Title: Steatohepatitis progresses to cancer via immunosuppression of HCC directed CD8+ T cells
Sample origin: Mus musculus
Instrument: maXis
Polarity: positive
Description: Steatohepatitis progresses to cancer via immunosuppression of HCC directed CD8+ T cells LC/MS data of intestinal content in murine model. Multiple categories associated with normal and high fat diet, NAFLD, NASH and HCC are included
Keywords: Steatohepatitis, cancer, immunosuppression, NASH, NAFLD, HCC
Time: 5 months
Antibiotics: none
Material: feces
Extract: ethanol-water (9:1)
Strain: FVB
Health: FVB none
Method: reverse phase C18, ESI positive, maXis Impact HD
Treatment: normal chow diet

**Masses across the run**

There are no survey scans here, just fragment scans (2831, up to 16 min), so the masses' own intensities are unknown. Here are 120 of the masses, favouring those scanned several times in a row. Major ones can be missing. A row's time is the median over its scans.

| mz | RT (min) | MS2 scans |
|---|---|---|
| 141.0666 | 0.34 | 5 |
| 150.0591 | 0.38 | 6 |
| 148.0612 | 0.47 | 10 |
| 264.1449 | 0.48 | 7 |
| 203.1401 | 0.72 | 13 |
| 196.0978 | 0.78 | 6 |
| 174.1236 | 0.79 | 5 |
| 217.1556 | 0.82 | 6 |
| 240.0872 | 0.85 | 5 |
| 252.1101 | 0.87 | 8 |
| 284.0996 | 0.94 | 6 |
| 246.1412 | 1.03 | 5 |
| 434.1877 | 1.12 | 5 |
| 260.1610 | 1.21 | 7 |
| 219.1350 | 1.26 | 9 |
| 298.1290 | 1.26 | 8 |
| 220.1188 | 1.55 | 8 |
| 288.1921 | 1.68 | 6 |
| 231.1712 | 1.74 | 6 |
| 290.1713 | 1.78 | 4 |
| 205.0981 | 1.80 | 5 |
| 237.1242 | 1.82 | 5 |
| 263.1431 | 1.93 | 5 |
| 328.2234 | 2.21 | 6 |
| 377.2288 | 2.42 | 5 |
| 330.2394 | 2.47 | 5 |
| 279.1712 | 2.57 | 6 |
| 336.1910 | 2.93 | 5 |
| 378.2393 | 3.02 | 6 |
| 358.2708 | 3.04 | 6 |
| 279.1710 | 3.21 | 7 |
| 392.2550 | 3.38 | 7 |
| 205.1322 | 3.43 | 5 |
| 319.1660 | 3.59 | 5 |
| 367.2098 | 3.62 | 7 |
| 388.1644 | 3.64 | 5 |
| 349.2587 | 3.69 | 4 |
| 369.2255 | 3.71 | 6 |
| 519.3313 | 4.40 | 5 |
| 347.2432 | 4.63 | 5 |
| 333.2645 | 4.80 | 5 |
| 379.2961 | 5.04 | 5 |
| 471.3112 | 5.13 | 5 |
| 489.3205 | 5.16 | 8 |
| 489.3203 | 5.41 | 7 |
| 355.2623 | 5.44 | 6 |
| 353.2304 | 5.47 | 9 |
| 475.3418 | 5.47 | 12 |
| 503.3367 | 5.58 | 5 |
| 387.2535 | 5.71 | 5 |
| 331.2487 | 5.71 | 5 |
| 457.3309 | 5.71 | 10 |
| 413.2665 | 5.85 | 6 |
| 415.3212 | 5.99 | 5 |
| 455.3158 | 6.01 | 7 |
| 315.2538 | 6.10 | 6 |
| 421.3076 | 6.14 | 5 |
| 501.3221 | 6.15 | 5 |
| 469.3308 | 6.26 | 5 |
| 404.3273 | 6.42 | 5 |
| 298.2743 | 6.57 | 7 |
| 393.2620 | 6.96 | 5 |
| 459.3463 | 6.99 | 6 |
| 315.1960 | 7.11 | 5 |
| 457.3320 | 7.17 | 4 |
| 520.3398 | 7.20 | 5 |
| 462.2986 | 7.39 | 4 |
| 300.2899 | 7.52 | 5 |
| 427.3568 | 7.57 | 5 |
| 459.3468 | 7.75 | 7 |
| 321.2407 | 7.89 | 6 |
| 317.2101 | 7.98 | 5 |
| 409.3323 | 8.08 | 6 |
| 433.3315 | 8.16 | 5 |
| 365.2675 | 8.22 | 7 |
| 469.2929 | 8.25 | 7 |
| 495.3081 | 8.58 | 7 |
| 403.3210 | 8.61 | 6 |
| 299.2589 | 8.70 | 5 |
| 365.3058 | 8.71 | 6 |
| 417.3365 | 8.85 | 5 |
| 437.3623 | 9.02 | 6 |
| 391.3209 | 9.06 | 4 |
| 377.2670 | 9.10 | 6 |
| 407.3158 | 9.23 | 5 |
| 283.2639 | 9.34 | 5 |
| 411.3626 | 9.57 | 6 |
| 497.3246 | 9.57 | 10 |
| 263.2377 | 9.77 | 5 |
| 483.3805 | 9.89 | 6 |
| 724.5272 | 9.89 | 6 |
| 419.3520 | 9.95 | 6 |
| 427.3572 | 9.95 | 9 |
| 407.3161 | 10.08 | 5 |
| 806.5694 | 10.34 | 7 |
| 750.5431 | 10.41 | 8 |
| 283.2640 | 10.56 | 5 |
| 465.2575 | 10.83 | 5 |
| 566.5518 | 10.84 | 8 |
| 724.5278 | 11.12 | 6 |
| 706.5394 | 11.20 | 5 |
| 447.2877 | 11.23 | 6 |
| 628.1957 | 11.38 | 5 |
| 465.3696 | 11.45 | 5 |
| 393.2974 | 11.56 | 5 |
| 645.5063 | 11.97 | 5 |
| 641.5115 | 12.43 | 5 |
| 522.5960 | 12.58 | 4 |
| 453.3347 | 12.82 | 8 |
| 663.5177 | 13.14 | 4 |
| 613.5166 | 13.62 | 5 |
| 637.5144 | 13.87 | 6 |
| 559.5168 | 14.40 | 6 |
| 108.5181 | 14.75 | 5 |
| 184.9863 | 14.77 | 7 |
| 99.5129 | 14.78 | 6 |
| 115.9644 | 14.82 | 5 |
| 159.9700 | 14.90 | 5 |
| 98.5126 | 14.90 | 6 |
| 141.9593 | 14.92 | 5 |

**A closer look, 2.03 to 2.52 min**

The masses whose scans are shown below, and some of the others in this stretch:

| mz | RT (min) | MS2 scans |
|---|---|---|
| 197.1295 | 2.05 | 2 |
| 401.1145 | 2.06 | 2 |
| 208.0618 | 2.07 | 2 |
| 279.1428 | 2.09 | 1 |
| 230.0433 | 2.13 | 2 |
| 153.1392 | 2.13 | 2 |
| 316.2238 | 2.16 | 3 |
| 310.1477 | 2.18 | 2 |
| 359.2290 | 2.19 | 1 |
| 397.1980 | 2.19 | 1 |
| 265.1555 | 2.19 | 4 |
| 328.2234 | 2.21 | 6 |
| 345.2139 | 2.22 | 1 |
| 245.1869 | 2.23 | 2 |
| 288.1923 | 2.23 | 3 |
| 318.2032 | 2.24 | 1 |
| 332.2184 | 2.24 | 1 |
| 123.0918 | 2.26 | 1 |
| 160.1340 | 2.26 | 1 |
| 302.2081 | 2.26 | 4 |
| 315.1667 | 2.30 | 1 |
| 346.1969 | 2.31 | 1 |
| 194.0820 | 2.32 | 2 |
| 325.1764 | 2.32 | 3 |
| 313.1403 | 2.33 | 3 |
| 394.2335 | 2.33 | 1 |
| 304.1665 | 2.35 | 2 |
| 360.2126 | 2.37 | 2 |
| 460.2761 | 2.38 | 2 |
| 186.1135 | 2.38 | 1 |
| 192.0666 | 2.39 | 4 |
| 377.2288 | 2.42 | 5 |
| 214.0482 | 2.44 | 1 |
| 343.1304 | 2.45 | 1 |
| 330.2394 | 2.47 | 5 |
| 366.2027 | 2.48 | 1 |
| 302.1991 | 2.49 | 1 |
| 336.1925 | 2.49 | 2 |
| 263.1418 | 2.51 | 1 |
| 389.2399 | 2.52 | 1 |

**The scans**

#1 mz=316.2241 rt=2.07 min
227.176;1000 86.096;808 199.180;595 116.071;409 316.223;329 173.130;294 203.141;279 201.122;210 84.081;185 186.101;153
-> Ion C15H30N3O4+, likely [M+H]+ of C15H29N3O4; structure open. A better scan would help confirm this. (p = 0.88).
Peaks:
- m/z 84.081 C5H10N+
- m/z 86.096 C5H12N+
- m/z 116.071 C5H10NO2+
- m/z 173.130 C8H17N2O2+ (loss of C7H13NO2)
- m/z 199.180 C11H23N2O+ (loss of C4H7NO3)
- m/z 203.141 C9H19N2O3+ (loss of C6H11NO)
- m/z 227.176 C12H23N2O2+ (loss of C3H7NO2)
- m/z 316.223 precursor

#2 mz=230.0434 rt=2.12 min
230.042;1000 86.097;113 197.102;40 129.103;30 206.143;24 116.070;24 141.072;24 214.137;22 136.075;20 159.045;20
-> Best ion formula, uncertain: C10H9NNaO4+. This ion alone may not settle the call.

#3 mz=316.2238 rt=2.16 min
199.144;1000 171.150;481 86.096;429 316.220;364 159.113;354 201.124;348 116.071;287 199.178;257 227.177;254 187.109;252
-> Ion C15H30N3O4+, likely [M+H]+ of C15H29N3O4; structure open. (p = 0.91).
Peaks:
- m/z 86.096 C5H12N+
- m/z 116.071 C5H10NO2+
- m/z 159.113 C7H15N2O2+ (loss of C8H15NO2)
- m/z 171.150 C9H19N2O+ (loss of C6H11NO3)
- m/z 187.109 C8H15N2O3+ (loss of C7H15NO)
- m/z 199.144 C10H19N2O2+ (loss of C5H11NO2)
- m/z 201.124 C9H17N2O3+ (loss of C6H13NO)
- m/z 227.177 C12H23N2O2+ (loss of C3H7NO2)

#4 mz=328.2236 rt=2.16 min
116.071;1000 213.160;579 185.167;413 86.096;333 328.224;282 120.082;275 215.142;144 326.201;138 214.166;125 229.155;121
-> Ion C16H30N3O4+, likely [M+H]+ of C16H29N3O4; structure open. (p = 0.81).
Chance of each structure for C16H29N3O4 [M+H]+:
- 0.15 Ile-Val-Pro, CCC(C)C(N)C(=O)NC(C(=O)N1CCCC1C(=O)O)C(C)C
- 0.13 Leu-Val-Pro, CC(C)CC(N)C(=O)NC(C(=O)N1CCCC1C(=O)O)C(C)C
- 0.09 Val-Leu-Pro, CC(C)CC(NC(=O)C(N)C(C)C)C(=O)N1CCCC1C(=O)O
- 0.07 Val-Ile-Pro, CCC(C)C(NC(=O)C(N)C(C)C)C(=O)N1CCCC1C(=O)O
- 0.56 something else
Peaks:
- m/z 86.096 C5H12N+
- m/z 116.071 C5H10NO2+
- m/z 120.082 C8H10N+
- m/z 185.167 C10H21N2O+ (loss of C6H9NO3)
- m/z 213.160 C11H21N2O2+ (loss of C5H9NO2)
- m/z 215.142 C13H17N3+•
- m/z 229.155 C11H21N2O3+ (loss of C5H9NO)
- m/z 328.224 precursor

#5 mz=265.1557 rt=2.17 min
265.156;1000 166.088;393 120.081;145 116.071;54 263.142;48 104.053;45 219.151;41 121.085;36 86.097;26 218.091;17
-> Ion C14H21N2O3+, likely [M+H]+ of C14H20N2O3; structure open. (p = 0.95).
Peaks:
- m/z 86.097 C5H12N+ (loss of C9H9NO3)
- m/z 116.071 C5H10NO2+ (loss of C9H11NO)
- m/z 120.081 C8H10N+ (loss of C6H11NO3)
- m/z 166.088 C9H12NO2+ (loss of C5H9NO)
- m/z 219.151 C13H19N2O+ (loss of CH2O2)
- m/z 265.156 precursor

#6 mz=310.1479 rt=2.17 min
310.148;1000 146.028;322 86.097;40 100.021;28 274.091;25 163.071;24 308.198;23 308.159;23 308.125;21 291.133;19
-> Best ion formula, uncertain: C16H24NO3S+. (p = 0.62).
Chance of each structure for C16H23NO3S [M+H]+:
- 0.10 CCC(C)(C)c1ccc(OCC2NC(C(=O)O)CS2)cc1
- 0.06 CC(C)CC(NC(=O)C(CS)Cc1ccccc1)C(=O)O
- 0.84 something else
Peaks:
- m/z 86.097 C5H12N+
- m/z 100.021 C4H6NS+
- m/z 146.028 C5H8NO2S+ (loss of C11H16O)
- m/z 310.148 precursor

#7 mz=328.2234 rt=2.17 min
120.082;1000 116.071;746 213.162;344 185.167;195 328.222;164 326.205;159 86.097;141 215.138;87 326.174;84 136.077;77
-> Ion C16H30N3O4+, likely [M+H]+ of C16H29N3O4; structure open. (p = 0.92).
Chance of each structure for C16H29N3O4 [M+H]+:
- 0.06 Leu-Val-Pro, CC(C)CC(N)C(=O)NC(C(=O)N1CCCC1C(=O)O)C(C)C
- 0.06 Ile-Val-Pro, CCC(C)C(N)C(=O)NC(C(=O)N1CCCC1C(=O)O)C(C)C
- 0.88 something else
Peaks:
- m/z 86.097 C5H12N+
- m/z 116.071 C5H10NO2+
- m/z 120.082 C8H10N+
- m/z 136.077 C8H10NO+ (loss of C8H20N2O3)
- m/z 185.167 C10H21N2O+ (loss of C6H9NO3)
- m/z 213.162 C11H21N2O2+ (loss of C5H9NO2)
- m/z 328.222 precursor

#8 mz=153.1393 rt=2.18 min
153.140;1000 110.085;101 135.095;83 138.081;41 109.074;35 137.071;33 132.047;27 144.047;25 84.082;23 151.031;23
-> Best ion formula, uncertain: C9H17N2+.

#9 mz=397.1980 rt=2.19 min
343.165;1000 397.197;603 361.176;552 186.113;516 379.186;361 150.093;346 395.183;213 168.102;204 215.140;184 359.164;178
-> Formula candidates: C19H29N2O7+ 0.72. If right, neutral C19H28N2O7, [M+H]+. If C19H29N2O7+: peaks explained: 379.186 C19H27N2O6+, 361.176 C19H25N2O5+, 215.140 C10H19N2O3+, 186.113 C9H16NO3+, 168.102 C9H14NO2+, 150.093 C9H12NO+. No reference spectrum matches.

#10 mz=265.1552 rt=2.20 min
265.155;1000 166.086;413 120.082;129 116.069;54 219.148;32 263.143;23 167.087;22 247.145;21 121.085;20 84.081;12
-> Ion C14H21N2O3+, likely [M+H]+ of C14H20N2O3; structure open. (p = 0.96).
Peaks:
- m/z 120.082 C8H10N+ (loss of C6H11NO3)
- m/z 166.086 C9H12NO2+ (loss of C5H9NO)
- m/z 247.145 C14H19N2O2+ (loss of H2O)
- m/z 265.155 precursor

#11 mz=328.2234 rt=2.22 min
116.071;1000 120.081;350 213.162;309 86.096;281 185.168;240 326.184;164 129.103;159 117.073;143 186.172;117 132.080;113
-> Ion C16H30N3O4+, likely [M+H]+ of C16H29N3O4; structure open. (p = 0.82).
Chance of each structure for C16H29N3O4 [M+H]+:
- 0.18 Ile-Val-Pro, CCC(C)C(N)C(=O)NC(C(=O)N1CCCC1C(=O)O)C(C)C
- 0.16 Leu-Val-Pro, CC(C)CC(N)C(=O)NC(C(=O)N1CCCC1C(=O)O)C(C)C
- 0.09 Val-Ile-Pro, CCC(C)C(NC(=O)C(N)C(C)C)C(=O)N1CCCC1C(=O)O
- 0.08 Val-Leu-Pro, CC(C)CC(NC(=O)C(N)C(C)C)C(=O)N1CCCC1C(=O)O
- 0.49 something else
Peaks:
- m/z 116.071 C5H10NO2+
- m/z 120.081 C8H10N+
- m/z 129.103 C6H13N2O+ (loss of C10H17NO3)
- m/z 213.162 C11H21N2O2+ (loss of C5H9NO2)

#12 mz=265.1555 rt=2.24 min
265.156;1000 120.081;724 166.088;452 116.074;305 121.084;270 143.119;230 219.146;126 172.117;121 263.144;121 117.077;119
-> Ion C14H21N2O3+, likely [M+H]+ of C14H20N2O3; structure open. (p = 0.83). Likely class: Carboxylic acids and derivatives.
Chance of each structure for C14H20N2O3 [M+H]+:
- 0.27 2-(5-aminopentanoylamino)-3-phenylpropanoic acid, NCCCCC(=O)NC(Cc1ccccc1)C(=O)O
- 0.17 Valylphenylalanine, CC(C)C(N)C(=O)NC(Cc1ccccc1)C(=O)O
- 0.03 Phenamide, CC(C)(N)CC(=O)NC(Cc1ccccc1)C(=O)O
- 0.53 something else
Peaks:
- m/z 120.081 C8H10N+ (loss of C6H11NO3)
- m/z 143.119 C7H15N2O+ (loss of C7H6O2)
- m/z 166.088 C9H12NO2+ (loss of C5H9NO)
- m/z 265.156 precursor

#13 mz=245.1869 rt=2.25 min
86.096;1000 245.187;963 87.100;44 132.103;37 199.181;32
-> Ion C12H25N2O3+, likely [M+H]+ of C12H24N2O3; structure open. (p = 0.99). Likely class: Carboxylic acids and derivatives.
Chance of each structure for C12H24N2O3 [M+H]+:
- 0.06 Isoleucylisoleucine, CCC(C)C(N)C(=O)NC(C(=O)O)C(C)CC
- 0.05 Leucylleucine, CC(C)CC(N)C(=O)NC(CC(C)C)C(=O)O
- 0.05 H-Leu-Ile-OH, CCC(C)C(NC(=O)C(N)CC(C)C)C(=O)O
- 0.04 H-Ile-Leu-OH, CCC(C)C(N)C(=O)NC(CC(C)C)C(=O)O
- 0.80 something else
Peaks:
- m/z 86.096 C5H12N+ (loss of C7H13NO3)
- m/z 245.187 precursor

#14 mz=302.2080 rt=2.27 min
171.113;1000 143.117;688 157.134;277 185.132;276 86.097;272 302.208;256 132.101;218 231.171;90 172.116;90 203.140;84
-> Ion C14H28N3O4+, likely [M+H]+ of C14H27N3O4; structure open. A better scan would help confirm this. (p = 0.76).
Chance of each structure for C14H27N3O4 [M+H]+:
- 0.04 Gly-Ile-Leu, CCC(C)C(NC(=O)CN)C(=O)NC(CC(C)C)C(=O)O
- 0.03 Ala-Val-Leu, CC(C)CC(NC(=O)C(NC(=O)C(C)N)C(C)C)C(=O)O
- 0.03 Ala-Ile-Val, CCC(C)C(NC(=O)C(C)N)C(=O)NC(C(=O)O)C(C)C
- 0.03 Ala-Leu-Val, CC(C)CC(NC(=O)C(C)N)C(=O)NC(C(=O)O)C(C)C
- 0.03 Gly-Ile-Ile, CCC(C)C(NC(=O)C(NC(=O)CN)C(C)CC)C(=O)O
- 0.84 something else
Peaks:
- m/z 86.097 C5H12N+
- m/z 157.134 C8H17N2O+ (loss of C6H11NO3)
- m/z 171.113 C8H15N2O2+ (loss of C6H13NO2)
- m/z 203.140 C9H19N2O3+ (loss of C5H9NO)
- m/z 231.171 C11H23N2O3+ (loss of C3H5NO)
- m/z 302.208 precursor

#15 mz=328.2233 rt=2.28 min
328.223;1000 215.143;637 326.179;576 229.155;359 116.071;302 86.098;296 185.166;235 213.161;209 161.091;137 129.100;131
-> Best ion formula, uncertain: C16H30N3O4+.

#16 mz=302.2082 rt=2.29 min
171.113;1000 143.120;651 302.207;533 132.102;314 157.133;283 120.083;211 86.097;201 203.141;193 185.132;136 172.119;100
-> Ion C14H28N3O4+, likely [M+H]+ of C14H27N3O4; structure open. A better scan would help confirm this. (p = 0.93).
Chance of each structure for C14H27N3O4 [M+H]+:
- 0.16 Ala-Leu-Val, CC(C)CC(NC(=O)C(C)N)C(=O)NC(C(=O)O)C(C)C
- 0.08 Ala-Ile-Val, CCC(C)C(NC(=O)C(C)N)C(=O)NC(C(=O)O)C(C)C
- 0.03 Ala-Val-Leu, CC(C)CC(NC(=O)C(NC(=O)C(C)N)C(C)C)C(=O)O
- 0.73 something else
Peaks:
- m/z 86.097 C5H12N+
- m/z 132.102 C6H14NO2+ (loss of C8H14N2O2)
- m/z 171.113 C8H15N2O2+ (loss of C6H13NO2)
- m/z 203.141 C9H19N2O3+ (loss of C5H9NO)
- m/z 302.207 precursor

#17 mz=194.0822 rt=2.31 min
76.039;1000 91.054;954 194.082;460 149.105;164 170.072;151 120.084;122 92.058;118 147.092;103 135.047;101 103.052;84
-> Tentatively Phenylacetylglycine, O=C(O)CNC(=O)Cc1ccccc1 (C10H11NO3, [M+H]+). (p = 0.57).
Chance of each structure for C10H11NO3 [M+H]+:
- 0.57 Phenylacetylglycine, O=C(O)CNC(=O)Cc1ccccc1
- 0.43 something else
Peaks:
- m/z 76.039 C2H6NO2+ (loss of C8H6O)
- m/z 91.054 C7H7+ (loss of C3H5NO3)
- m/z 194.082 precursor

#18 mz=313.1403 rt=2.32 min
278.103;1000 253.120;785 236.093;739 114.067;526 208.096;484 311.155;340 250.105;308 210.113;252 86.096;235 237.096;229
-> Losses from the precursor: H2O + NH3 to 278.103, C2H4O2 to 253.120. Formula candidates: C14H21N2O6+ 0.80. If right, neutral C14H20N2O6, [M+H]+. If C14H21N2O6+: assigned ions: 278.103 C14H16NO5+, 253.120 C12H17N2O4+, 236.093 C12H14NO4+, 210.113 C11H16NO3+, 86.096 C5H12N+. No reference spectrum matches.

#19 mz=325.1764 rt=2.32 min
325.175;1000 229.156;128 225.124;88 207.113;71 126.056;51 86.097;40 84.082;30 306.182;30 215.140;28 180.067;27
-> Ion C16H25N2O5+, likely [M+H]+ of C16H24N2O5; structure open. A better scan would help confirm this. (p = 0.72).
Peaks:
- m/z 84.082 C5H10N+
- m/z 86.097 C5H12N+
- m/z 126.056 C6H8NO2+ (loss of C10H17NO3)
- m/z 180.067 C9H10NO3+ (loss of C7H15NO2)
- m/z 207.113 C11H15N2O2+ (loss of C5H10O3)
- m/z 215.140 C10H19N2O3+ (loss of C6H6O2)
- m/z 225.124 C11H17N2O3+ (loss of C5H8O2)
- m/z 229.156 C11H21N2O3+ (loss of C5H4O2)
- m/z 325.175 precursor

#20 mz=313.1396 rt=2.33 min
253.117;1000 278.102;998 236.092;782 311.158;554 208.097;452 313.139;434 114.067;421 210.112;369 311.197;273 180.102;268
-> Best ion formula, uncertain: C14H21N2O6+. A better scan would help confirm this.

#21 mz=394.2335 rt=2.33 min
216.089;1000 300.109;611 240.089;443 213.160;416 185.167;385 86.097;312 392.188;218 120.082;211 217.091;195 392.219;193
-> Ion C20H32N3O5+, likely [M+H]+ of C20H31N3O5; structure open. A better scan would help confirm this. (p = 0.88).
Peaks:
- m/z 86.097 C5H12N+
- m/z 120.082 C8H10N+
- m/z 213.160 C11H21N2O2+ (loss of C9H11NO3)
- m/z 216.089 C12H12N2O2+•
- m/z 240.089 C11H14NO5+ (loss of C9H18N2)

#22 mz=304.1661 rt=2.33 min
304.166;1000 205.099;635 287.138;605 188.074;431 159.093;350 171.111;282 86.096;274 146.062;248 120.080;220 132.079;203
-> [M+H]+ of C16H21N3O3; probably Val-trp, CC(C)C(N)C(=O)NC(Cc1c[nH]c2ccccc12)C(=O)O or a near isomer.

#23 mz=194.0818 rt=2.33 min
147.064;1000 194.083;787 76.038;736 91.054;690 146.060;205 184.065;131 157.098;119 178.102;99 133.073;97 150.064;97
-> Best ion formula, uncertain: C10H12NO3+.

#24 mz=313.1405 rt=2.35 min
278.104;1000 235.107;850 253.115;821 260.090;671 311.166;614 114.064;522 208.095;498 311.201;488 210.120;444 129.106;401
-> Best ion formula, uncertain: C14H21N2O6+. A better scan would help confirm this.

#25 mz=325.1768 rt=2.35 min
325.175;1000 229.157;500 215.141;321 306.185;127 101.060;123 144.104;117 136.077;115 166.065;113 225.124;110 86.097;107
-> Formula candidates: C16H25N2O5+ 0.67. If right, neutral C16H24N2O5, [M+H]+. If C16H25N2O5+: peaks explained: 229.157 C11H21N2O3+, 225.124 C11H17N2O3+, 215.141 C10H19N2O3+, 166.065 C12H8N+, 144.104 C7H14NO2+, 136.077 C8H10NO+, 101.060 C5H9O2+, 86.097 C5H12N+. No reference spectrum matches.

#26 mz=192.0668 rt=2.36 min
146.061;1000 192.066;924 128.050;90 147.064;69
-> Best ion formula, uncertain: C10H10NO3+. A better scan would help confirm this. (p = 0.63).
Chance of each structure for C10H9NO3 [M+H]+:
- 0.12 (2-oxo-2,3-dihydro-1H-indol-3-yl)acetic acid, O=C(O)CC1C(O)=Nc2ccccc21
- 0.03 3-oxo-2,4-dihydro-1H-quinoline-2-carboxylic acid, O=C(O)C1Nc2ccccc2CC1=O
- 0.85 something else
Peaks:
- m/z 128.050 C9H6N+ (loss of CH2O2 + H2O)
- m/z 146.061 C9H8NO+ (loss of CH2O2)
- m/z 192.066 precursor

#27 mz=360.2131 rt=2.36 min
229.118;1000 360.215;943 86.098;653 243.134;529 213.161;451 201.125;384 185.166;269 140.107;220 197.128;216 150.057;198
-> Ion C16H30N3O6+, likely [M+H]+ of C16H29N3O6; structure open. A better scan would help confirm this. (p = 0.90).
Peaks:
- m/z 86.098 C5H12N+
- m/z 140.107 C8H14NO+
- m/z 185.166 C10H21N2O+ (loss of C6H9NO5)
- m/z 201.125 C9H17N2O3+ (loss of C7H13NO3)
- m/z 213.161 C11H21N2O2+ (loss of C5H9NO4)
- m/z 229.118 C10H17N2O4+ (loss of C6H13NO2)
- m/z 243.134 C11H19N2O4+ (loss of C5H11NO2)
- m/z 360.215 precursor

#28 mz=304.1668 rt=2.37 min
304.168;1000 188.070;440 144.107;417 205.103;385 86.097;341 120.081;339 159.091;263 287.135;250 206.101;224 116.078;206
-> Best ion formula, uncertain: C16H22N3O3+.

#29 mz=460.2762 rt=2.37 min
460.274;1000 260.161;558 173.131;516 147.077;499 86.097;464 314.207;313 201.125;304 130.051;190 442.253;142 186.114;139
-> By mass alone: 147.077 C5H11N2O3+, 130.051 C5H8NO3+, 86.097 C5H12N+. No formula scored well. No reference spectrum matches.

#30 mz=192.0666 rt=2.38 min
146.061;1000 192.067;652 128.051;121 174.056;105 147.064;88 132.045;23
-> Likely (2-oxo-2,3-dihydro-1H-indol-3-yl)acetic acid, O=C(O)CC1C(O)=Nc2ccccc21 (C10H9NO3, [M+H]+). (p = 0.78).
Chance of each structure for C10H9NO3 [M+H]+:
- 0.78 (2-oxo-2,3-dihydro-1H-indol-3-yl)acetic acid, O=C(O)CC1C(O)=Nc2ccccc21
- 0.03 4-hydroxy-1,2-dihydroquinoline-2-carboxylic acid, O=C(O)C1C=C(O)c2ccccc2N1
- 0.19 something else
Peaks:
- m/z 128.051 C9H6N+ (loss of CH2O2 + H2O)
- m/z 146.061 C9H8NO+ (loss of CH2O2)
- m/z 174.056 C10H8NO2+ (loss of H2O)
- m/z 192.067 precursor

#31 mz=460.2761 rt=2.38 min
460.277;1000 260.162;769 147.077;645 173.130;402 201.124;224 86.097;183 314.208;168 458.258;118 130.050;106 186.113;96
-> Ion C20H38N5O7+, likely [M+H]+ of C20H37N5O7; structure open. (p = 0.91).
Peaks:
- m/z 86.097 C5H12N+
- m/z 130.050 C5H8NO3+
- m/z 147.077 C5H11N2O3+
- m/z 173.130 C8H17N2O2+
- m/z 186.113 C9H16NO3+
- m/z 201.124 C9H17N2O3+
- m/z 260.162 C11H22N3O4+
- m/z 314.208 C15H28N3O4+ (loss of C5H10N2O3)
- m/z 460.277 precursor

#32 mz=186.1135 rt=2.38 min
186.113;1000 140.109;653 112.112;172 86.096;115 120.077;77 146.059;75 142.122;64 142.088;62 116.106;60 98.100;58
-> Best ion formula, uncertain: C9H16NO3+.

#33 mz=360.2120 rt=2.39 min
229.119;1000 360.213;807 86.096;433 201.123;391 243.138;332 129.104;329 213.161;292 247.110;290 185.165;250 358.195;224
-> Ion C16H30N3O6+, likely [M+H]+ of C16H29N3O6; structure open. A better scan would help confirm this. (p = 0.85).
Peaks:
- m/z 86.096 C5H12N+
- m/z 129.104 C6H13N2O+
- m/z 213.161 C11H21N2O2+ (loss of C5H9NO4)
- m/z 229.119 C10H17N2O4+ (loss of C6H13NO2)
- m/z 243.138 C14H17N3O+•
- m/z 247.110 C13H15N2O3+
- m/z 360.213 precursor

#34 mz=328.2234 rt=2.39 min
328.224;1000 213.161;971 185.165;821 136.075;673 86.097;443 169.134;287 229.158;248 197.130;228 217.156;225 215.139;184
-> Best ion formula, uncertain: C16H30N3O4+. (p = 0.84).
Chance of each structure for C16H29N3O4 [M+H]+:
- 0.07 Leu-Val-Pro, CC(C)CC(N)C(=O)NC(C(=O)N1CCCC1C(=O)O)C(C)C
- 0.06 Pro-Val-Ile, CCC(C)C(NC(=O)C(NC(=O)C1CCCN1)C(C)C)C(=O)O
- 0.06 Ile-Val-Pro, CCC(C)C(N)C(=O)NC(C(=O)N1CCCC1C(=O)O)C(C)C
- 0.81 something else
Peaks:
- m/z 86.097 C5H12N+
- m/z 136.075 C8H10NO+ (loss of C8H20N2O3)
- m/z 169.134 C9H17N2O+ (loss of C7H13NO3)
- m/z 185.165 C10H21N2O+ (loss of C6H9NO3)
- m/z 197.130 C10H17N2O2+ (loss of C6H13NO2)
- m/z 213.161 C11H21N2O2+ (loss of C5H9NO2)
- m/z 215.139 C10H19N2O3+ (loss of C6H11NO)
- m/z 217.156 C10H21N2O3+ (loss of C6H9NO)
- m/z 229.158 C14H19N3+•
- m/z 328.224 precursor

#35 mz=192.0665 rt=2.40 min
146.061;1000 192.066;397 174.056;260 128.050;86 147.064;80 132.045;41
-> Likely (2-oxo-2,3-dihydro-1H-indol-3-yl)acetic acid, O=C(O)CC1C(O)=Nc2ccccc21 (C10H9NO3, [M+H]+). (p = 0.78).
Chance of each structure for C10H9NO3 [M+H]+:
- 0.78 (2-oxo-2,3-dihydro-1H-indol-3-yl)acetic acid, O=C(O)CC1C(O)=Nc2ccccc21
- 0.03 4-hydroxy-1,2-dihydroquinoline-2-carboxylic acid, O=C(O)C1C=C(O)c2ccccc2N1
- 0.19 something else
Peaks:
- m/z 128.050 C9H6N+ (loss of CH2O2 + H2O)
- m/z 132.045 C8H6NO+ from *C1C(O)=Nc2ccccc21
- m/z 146.061 C9H8NO+ (loss of CH2O2)
- m/z 174.056 C10H8NO2+ (loss of H2O)
- m/z 192.066 precursor

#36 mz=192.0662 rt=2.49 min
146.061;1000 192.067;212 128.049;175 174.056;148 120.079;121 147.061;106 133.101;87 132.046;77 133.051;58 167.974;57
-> Likely (2-oxo-2,3-dihydro-1H-indol-3-yl)acetic acid, O=C(O)CC1C(O)=Nc2ccccc21 (C10H9NO3, [M+H]+). A better scan would help confirm this. (p = 0.72).
Chance of each structure for C10H9NO3 [M+H]+:
- 0.72 (2-oxo-2,3-dihydro-1H-indol-3-yl)acetic acid, O=C(O)CC1C(O)=Nc2ccccc21
- 0.03 4-hydroxy-1,2-dihydroquinoline-2-carboxylic acid, O=C(O)C1C=C(O)c2ccccc2N1
- 0.25 something else
Peaks:
- m/z 132.046 C8H6NO+ from *C1C(O)=Nc2ccccc21
- m/z 146.061 C9H8NO+ (loss of CH2O2)
- m/z 174.056 C10H8NO2+ (loss of H2O)
- m/z 192.067 precursor

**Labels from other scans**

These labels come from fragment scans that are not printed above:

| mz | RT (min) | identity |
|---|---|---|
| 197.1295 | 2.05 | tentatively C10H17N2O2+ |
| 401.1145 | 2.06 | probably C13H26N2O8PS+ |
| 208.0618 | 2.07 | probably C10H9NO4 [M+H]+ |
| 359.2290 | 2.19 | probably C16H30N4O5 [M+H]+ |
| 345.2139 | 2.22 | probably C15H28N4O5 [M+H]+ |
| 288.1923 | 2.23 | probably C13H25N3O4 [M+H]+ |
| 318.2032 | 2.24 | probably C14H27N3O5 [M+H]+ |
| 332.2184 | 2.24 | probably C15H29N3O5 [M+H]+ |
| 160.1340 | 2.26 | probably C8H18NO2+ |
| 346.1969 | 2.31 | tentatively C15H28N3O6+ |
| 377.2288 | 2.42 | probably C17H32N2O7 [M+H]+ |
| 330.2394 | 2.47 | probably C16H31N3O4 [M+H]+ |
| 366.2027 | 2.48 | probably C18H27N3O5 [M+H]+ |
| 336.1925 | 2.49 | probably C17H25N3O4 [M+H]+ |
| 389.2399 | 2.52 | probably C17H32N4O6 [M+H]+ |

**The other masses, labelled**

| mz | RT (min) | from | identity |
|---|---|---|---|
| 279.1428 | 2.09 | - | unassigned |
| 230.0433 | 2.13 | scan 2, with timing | probably [M+Na]+ of the molecule that gives 208.0618 (C10H9NO4) |
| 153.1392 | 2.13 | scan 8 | tentatively C9H17N2+ |
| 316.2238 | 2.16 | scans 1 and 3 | probably C15H29N3O4 [M+H]+ |
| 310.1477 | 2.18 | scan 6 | tentatively C16H24NO3S+ |
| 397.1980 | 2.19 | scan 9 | unassigned |
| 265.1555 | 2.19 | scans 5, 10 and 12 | probably C14H20N2O3 [M+H]+ |
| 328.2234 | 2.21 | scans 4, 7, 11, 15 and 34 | probably C16H29N3O4 [M+H]+ |
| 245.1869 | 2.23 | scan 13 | probably C12H24N2O3 [M+H]+ |
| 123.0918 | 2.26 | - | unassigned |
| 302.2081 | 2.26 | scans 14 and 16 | probably C14H27N3O4 [M+H]+ |
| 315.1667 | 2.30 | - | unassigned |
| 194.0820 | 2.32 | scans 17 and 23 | tentatively Phenylacetylglycine, C10H11NO3 [M+H]+ |
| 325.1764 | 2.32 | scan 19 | probably C16H24N2O5 [M+H]+ |
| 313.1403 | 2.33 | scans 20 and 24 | tentatively C14H21N2O6+ |
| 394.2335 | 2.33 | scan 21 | probably C20H31N3O5 [M+H]+ |
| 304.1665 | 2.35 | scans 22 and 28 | likely Val-trp or an isomer, C16H21N3O3 [M+H]+ |
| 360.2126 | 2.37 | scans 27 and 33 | probably C16H29N3O6 [M+H]+ |
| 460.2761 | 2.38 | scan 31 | probably C20H37N5O7 [M+H]+ |
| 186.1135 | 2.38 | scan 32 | tentatively C9H16NO3+ |
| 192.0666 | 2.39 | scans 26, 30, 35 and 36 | likely (2-oxo-2,3-dihydro-1H-indol-3-yl)acetic acid, C10H9NO3 [M+H]+ |
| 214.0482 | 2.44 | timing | probably [M+Na]+ of the molecule that gives 192.0666 (likely (2-oxo-2,3-dihydro-1H-indol-3-yl)acetic acid) |
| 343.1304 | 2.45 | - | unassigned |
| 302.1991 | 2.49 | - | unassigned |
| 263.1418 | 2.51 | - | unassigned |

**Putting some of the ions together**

- At 2.07 min, 2 masses probably come from one molecule, C10H9NO4: 208.0618 [M+H]+ and 230.0433 [M+Na]+.
- At 2.39 min, 2 masses probably come from one molecule, likely (2-oxo-2,3-dihydro-1H-indol-3-yl)acetic acid (C10H9NO3): 192.0666 [M+H]+ and 214.0482 [M+Na]+.